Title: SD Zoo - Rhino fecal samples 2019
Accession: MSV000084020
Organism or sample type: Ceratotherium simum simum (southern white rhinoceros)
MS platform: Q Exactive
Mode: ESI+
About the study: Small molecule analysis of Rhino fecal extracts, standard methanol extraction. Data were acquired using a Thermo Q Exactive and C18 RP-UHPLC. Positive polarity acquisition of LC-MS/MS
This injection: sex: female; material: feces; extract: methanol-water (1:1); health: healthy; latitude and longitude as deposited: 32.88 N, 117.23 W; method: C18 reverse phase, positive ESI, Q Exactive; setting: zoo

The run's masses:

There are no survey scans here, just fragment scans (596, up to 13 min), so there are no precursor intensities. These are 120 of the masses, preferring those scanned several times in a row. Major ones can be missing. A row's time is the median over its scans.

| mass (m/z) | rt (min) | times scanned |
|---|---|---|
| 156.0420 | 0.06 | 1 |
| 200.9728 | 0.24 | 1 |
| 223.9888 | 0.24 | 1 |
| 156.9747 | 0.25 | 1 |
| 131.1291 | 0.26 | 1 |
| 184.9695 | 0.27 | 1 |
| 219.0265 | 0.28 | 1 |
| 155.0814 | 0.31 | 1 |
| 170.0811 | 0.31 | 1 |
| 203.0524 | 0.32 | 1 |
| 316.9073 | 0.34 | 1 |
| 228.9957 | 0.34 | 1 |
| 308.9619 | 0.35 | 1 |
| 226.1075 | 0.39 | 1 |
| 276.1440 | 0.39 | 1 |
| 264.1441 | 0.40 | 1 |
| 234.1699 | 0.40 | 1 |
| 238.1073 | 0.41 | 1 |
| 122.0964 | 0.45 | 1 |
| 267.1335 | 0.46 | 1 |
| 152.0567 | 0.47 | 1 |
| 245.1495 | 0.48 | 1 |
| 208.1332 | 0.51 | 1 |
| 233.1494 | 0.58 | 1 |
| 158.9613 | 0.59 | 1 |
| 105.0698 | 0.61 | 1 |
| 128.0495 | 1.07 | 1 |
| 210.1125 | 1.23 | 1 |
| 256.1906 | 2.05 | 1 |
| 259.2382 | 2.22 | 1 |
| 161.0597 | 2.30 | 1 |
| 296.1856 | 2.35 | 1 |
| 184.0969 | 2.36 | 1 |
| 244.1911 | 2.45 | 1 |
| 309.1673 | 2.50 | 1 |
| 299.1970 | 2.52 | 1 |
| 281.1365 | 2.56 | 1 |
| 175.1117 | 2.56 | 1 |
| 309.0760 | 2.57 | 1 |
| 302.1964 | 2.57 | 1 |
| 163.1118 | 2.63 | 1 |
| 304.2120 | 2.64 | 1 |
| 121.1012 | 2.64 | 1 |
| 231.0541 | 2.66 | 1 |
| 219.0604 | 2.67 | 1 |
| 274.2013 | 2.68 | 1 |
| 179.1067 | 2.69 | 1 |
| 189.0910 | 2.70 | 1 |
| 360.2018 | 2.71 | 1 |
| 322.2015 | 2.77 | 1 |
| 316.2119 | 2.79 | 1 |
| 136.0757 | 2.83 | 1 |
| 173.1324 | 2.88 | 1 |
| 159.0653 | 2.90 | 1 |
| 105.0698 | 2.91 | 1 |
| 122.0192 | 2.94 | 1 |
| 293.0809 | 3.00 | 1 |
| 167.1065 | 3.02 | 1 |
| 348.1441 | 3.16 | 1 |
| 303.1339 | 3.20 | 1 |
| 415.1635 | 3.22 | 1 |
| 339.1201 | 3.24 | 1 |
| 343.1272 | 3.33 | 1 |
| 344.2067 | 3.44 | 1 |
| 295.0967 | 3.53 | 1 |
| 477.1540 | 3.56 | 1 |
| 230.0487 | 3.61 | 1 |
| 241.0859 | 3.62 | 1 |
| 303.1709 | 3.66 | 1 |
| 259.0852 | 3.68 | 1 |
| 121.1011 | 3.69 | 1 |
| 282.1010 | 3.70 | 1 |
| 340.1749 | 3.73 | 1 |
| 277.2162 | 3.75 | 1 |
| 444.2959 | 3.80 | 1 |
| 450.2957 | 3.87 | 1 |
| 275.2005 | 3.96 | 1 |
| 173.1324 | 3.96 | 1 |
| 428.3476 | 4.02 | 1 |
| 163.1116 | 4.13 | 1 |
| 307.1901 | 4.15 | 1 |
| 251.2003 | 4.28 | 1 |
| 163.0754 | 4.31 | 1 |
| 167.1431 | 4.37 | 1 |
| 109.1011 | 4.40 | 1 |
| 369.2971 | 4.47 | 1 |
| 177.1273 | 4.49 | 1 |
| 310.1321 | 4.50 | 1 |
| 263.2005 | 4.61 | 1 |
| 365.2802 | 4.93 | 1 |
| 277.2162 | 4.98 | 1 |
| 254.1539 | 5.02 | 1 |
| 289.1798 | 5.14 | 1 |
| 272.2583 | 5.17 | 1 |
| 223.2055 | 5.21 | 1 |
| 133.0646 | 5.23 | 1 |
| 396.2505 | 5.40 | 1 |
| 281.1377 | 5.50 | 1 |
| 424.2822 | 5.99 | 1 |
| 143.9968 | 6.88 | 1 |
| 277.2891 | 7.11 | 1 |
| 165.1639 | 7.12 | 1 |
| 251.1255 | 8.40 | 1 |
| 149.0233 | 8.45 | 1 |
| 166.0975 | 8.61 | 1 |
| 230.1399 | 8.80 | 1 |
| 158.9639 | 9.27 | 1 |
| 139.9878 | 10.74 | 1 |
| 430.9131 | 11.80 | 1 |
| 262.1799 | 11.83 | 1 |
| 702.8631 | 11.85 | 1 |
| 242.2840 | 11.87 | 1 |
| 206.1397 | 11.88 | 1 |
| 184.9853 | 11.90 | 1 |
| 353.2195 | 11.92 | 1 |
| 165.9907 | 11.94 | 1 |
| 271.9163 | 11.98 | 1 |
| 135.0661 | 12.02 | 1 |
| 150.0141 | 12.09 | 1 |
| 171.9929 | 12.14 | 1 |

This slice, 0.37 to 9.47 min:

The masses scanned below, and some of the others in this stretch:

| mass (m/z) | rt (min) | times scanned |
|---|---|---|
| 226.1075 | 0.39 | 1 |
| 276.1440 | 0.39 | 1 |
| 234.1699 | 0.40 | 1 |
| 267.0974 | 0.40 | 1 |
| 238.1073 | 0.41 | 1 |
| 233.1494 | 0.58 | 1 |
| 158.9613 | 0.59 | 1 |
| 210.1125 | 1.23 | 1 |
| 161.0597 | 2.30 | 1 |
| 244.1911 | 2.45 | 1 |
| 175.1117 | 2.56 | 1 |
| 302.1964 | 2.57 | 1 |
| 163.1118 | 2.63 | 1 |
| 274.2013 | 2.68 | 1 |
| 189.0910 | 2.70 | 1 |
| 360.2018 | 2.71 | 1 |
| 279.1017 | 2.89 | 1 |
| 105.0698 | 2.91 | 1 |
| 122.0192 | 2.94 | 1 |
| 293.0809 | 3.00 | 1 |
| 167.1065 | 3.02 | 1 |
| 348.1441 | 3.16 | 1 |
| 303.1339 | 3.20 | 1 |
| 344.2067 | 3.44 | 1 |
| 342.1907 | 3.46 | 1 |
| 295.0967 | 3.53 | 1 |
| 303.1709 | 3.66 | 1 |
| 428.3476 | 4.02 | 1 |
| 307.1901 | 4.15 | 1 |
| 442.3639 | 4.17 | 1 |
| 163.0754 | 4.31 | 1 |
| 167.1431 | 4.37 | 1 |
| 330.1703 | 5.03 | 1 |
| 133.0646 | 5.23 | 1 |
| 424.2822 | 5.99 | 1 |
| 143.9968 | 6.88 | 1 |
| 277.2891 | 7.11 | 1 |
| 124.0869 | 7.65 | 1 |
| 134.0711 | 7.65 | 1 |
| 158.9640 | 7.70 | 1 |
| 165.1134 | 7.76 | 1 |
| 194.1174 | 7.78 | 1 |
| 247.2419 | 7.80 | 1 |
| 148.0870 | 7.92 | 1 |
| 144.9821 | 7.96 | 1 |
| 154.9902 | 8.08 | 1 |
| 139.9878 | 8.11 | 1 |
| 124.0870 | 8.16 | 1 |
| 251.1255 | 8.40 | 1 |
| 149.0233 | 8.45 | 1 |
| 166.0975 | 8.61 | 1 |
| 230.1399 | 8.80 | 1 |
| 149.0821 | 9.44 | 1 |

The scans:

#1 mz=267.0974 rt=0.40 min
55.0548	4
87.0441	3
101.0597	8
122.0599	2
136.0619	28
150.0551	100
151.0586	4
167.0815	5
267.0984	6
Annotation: Level 4: C12H14N2O5 | [M+H]+.
Peaks: 101.0597 C5H9O2+; 150.0551 C8H8NO2+; 167.0815 C8H11N2O2+; 267.0984 C12H15N2O5+ precursor

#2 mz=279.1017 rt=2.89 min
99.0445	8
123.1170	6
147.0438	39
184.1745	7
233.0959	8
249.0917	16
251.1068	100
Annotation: Composition C18H15O3+; not identified further.
Peaks: 99.0445 C5H7O2+; 147.0438 C9H7O2+; 233.0959 C17H13O+; 249.0917 C17H13O2+; 251.1068 C17H15O2+

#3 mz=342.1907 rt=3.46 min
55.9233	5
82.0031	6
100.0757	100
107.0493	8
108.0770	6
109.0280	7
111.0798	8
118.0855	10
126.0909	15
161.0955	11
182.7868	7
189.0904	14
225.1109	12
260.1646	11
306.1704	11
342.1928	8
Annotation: C17H28NO6+; most likely C17H27NO6 as [M+H]+. No structure assigned. Likely class: Carboxylic acids and derivatives.
Peaks: 100.0757 C5H10NO+; 107.0493 C7H7O+; 109.0280 C6H5O2+; 111.0798 C7H11O+; 118.0855 C5H12NO2+; 126.0909 C7H12NO+; 161.0955 C11H13O+; 260.1646 C16H22NO2+; 306.1704 C17H24NO4+; 342.1928 C17H28NO6+ precursor

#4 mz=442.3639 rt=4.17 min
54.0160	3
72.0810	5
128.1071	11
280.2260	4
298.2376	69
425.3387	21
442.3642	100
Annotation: C24H48N3O4+; most likely C24H47N3O4 as [M+H]+. No structure assigned. Likely class: Fatty Acyls.
Peaks: 72.0810 C4H10N+; 128.1071 C7H14NO+; 298.2376 C17H32NO3+; 425.3387 C24H45N2O4+; 442.3642 C24H48N3O4+ precursor

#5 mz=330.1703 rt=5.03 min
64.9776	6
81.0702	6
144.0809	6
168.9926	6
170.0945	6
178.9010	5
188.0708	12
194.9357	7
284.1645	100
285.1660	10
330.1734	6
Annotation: C19H24NO4+; most likely C19H23NO4 as [M+H]+. No structure assigned.
Ranked candidates for C19H23NO4 [M+H]+: 0.14 O=C(O)C(CC1CCCCC1)N1CC(Oc2ccccc2)=CC1=O; 0.86 none of these
Peaks: 81.0702 C6H9+; 144.0809 C10H10N+; 188.0708 C11H10NO2+; 284.1645 C18H22NO2+; 330.1734 C19H24NO4+ precursor

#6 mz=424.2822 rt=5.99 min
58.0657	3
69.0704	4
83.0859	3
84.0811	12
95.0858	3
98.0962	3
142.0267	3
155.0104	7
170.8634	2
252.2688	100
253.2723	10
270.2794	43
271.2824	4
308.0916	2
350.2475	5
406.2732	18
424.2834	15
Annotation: C20H43NO6P+; most likely C20H42NO6P as [M+H]+. No structure assigned.
Peaks: 84.0811 C5H10N+; 155.0104 C3H8O5P+; 252.2688 C17H34N+; 270.2794 C17H36NO+; 424.2834 C20H43NO6P+ precursor

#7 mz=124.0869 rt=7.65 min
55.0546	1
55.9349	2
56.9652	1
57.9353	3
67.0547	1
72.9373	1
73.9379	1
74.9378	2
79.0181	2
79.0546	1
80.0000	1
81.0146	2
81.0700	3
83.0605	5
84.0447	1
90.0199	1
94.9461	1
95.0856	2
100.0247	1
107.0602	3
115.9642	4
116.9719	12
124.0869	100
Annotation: Composition C6H10N3+; not identified further.

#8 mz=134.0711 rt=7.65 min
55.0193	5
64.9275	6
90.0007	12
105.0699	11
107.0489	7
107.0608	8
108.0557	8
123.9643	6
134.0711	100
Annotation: Ion formula probably C7H8N3+. A better scan would help confirm this.

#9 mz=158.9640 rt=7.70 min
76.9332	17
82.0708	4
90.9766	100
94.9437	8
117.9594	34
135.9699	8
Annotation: Reads as salt cluster ion.

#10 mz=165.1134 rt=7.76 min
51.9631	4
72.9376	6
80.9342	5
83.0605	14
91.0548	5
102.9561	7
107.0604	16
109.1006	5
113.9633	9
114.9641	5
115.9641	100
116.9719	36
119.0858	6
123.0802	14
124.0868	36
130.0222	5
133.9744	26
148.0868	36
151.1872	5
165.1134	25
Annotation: Ion formula probably C8H13N4+.

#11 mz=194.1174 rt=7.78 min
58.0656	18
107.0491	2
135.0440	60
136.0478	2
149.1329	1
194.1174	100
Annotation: Tentatively (4-carboxyphenyl)methyl-trimethylazanium, C[N+](C)(C)Cc1ccc(C(=O)O)cc1 (C11H16NO2, [M]+).
Ranked candidates for C11H16NO2 [M]+: 0.58 (4-carboxyphenyl)methyl-trimethylazanium, C[N+](C)(C)Cc1ccc(C(=O)O)cc1; 0.06 (3-carboxyphenyl)methyl-trimethylazanium, C[N+](C)(C)Cc1cccc(C(=O)O)c1; 0.36 none of these
Peaks: 58.0656 C3H8N+; 135.0440 C8H7O2+; 194.1174 C11H16NO2+ precursor

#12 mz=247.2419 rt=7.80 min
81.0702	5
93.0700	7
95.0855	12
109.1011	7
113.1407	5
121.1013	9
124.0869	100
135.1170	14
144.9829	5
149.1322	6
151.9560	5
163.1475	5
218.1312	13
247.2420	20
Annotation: Composition C18H31+; not identified further. A better scan would help confirm this. Some main peaks are unassigned, so the spectrum may be mixed.

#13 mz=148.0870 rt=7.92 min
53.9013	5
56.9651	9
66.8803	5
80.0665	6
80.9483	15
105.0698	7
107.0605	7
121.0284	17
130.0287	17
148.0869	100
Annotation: Ion formula probably C8H10N3+. A better scan would help confirm this.

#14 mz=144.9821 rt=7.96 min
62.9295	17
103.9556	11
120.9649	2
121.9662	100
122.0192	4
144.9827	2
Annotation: Reads as inorganic or metal-containing ion.

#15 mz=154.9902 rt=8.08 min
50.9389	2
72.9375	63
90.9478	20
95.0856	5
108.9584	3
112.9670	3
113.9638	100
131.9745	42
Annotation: Reads as inorganic or metal-containing ion.

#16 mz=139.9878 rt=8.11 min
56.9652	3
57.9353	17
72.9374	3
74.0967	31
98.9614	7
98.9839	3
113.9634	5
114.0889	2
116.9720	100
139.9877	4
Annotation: Reads as inorganic or metal-containing ion.

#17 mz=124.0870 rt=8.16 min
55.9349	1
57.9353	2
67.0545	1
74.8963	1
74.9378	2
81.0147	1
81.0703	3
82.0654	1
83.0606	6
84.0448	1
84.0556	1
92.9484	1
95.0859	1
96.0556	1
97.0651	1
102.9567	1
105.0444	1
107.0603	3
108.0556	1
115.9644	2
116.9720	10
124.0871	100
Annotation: Composition C6H10N3+; not identified further.

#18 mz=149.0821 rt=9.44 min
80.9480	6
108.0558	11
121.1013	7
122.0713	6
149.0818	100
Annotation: Composition C7H9N4+; not identified further.
Peaks: 108.0558 C5H6N3+; 122.0713 C6H8N3+; 149.0818 C7H9N4+ precursor

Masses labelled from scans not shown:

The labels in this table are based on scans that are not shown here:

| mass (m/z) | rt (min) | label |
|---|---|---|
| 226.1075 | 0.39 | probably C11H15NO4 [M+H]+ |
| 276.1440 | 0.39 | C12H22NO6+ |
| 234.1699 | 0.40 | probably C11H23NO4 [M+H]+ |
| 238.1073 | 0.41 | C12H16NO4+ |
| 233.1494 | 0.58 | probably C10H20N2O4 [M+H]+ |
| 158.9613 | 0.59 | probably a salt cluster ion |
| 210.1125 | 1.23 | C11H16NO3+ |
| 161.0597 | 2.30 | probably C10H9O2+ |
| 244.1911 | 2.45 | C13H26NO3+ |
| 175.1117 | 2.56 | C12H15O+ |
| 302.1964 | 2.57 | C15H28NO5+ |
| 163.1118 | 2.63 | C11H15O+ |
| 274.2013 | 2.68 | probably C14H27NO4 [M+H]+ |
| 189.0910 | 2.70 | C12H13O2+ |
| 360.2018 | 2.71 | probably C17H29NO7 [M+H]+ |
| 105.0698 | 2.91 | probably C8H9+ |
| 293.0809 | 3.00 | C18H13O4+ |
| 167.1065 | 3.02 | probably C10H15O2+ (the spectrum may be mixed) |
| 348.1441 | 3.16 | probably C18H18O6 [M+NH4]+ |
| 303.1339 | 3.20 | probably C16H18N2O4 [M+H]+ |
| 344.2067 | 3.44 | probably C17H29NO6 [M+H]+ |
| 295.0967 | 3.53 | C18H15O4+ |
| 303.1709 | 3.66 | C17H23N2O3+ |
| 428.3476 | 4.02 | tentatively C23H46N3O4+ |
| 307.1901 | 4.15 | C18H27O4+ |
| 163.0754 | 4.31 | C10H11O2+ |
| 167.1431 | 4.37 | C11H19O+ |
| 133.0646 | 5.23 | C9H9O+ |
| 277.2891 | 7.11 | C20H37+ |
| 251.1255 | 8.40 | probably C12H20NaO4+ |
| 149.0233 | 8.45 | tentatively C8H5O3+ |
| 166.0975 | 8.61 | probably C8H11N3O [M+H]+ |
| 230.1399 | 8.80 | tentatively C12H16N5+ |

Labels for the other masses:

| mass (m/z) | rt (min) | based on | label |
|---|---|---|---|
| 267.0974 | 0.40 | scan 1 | probably C12H14N2O5 [M+H]+ |
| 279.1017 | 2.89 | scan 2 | C18H15O3+ |
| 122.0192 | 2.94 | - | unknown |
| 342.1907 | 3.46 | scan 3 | probably C17H27NO6 [M+H]+ |
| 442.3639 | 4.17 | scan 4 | probably C24H47N3O4 [M+H]+ |
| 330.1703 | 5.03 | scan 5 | probably C19H23NO4 [M+H]+ |
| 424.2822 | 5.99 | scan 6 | probably C20H42NO6P [M+H]+ |
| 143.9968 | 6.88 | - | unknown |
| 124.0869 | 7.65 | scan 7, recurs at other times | probably C6H10N3+ (perhaps background, or a peak's tail) |
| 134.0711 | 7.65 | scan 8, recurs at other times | tentatively C7H8N3+ (perhaps background, or a peak's tail) |
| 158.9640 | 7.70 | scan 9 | probably a salt cluster ion |
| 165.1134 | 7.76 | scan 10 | tentatively C8H13N4+ |
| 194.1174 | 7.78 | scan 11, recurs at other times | tentatively (4-carboxyphenyl)methyl-trimethylazanium, C11H16NO2 [M]+, usually a lab contaminant (perhaps background, or a peak's tail) |
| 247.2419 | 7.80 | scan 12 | probably C18H31+ (the spectrum may be mixed) |
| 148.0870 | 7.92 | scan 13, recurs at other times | tentatively C8H10N3+ (perhaps background, or a peak's tail) |
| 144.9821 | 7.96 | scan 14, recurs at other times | probably an inorganic or metal-containing ion (perhaps background, or a peak's tail) |
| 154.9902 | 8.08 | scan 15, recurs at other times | probably an inorganic or metal-containing ion (perhaps background, or a peak's tail) |
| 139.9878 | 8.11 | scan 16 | probably an inorganic or metal-containing ion |
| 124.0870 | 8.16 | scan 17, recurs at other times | probably C6H10N3+ (perhaps background, or a peak's tail) |
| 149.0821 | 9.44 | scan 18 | C7H9N4+ |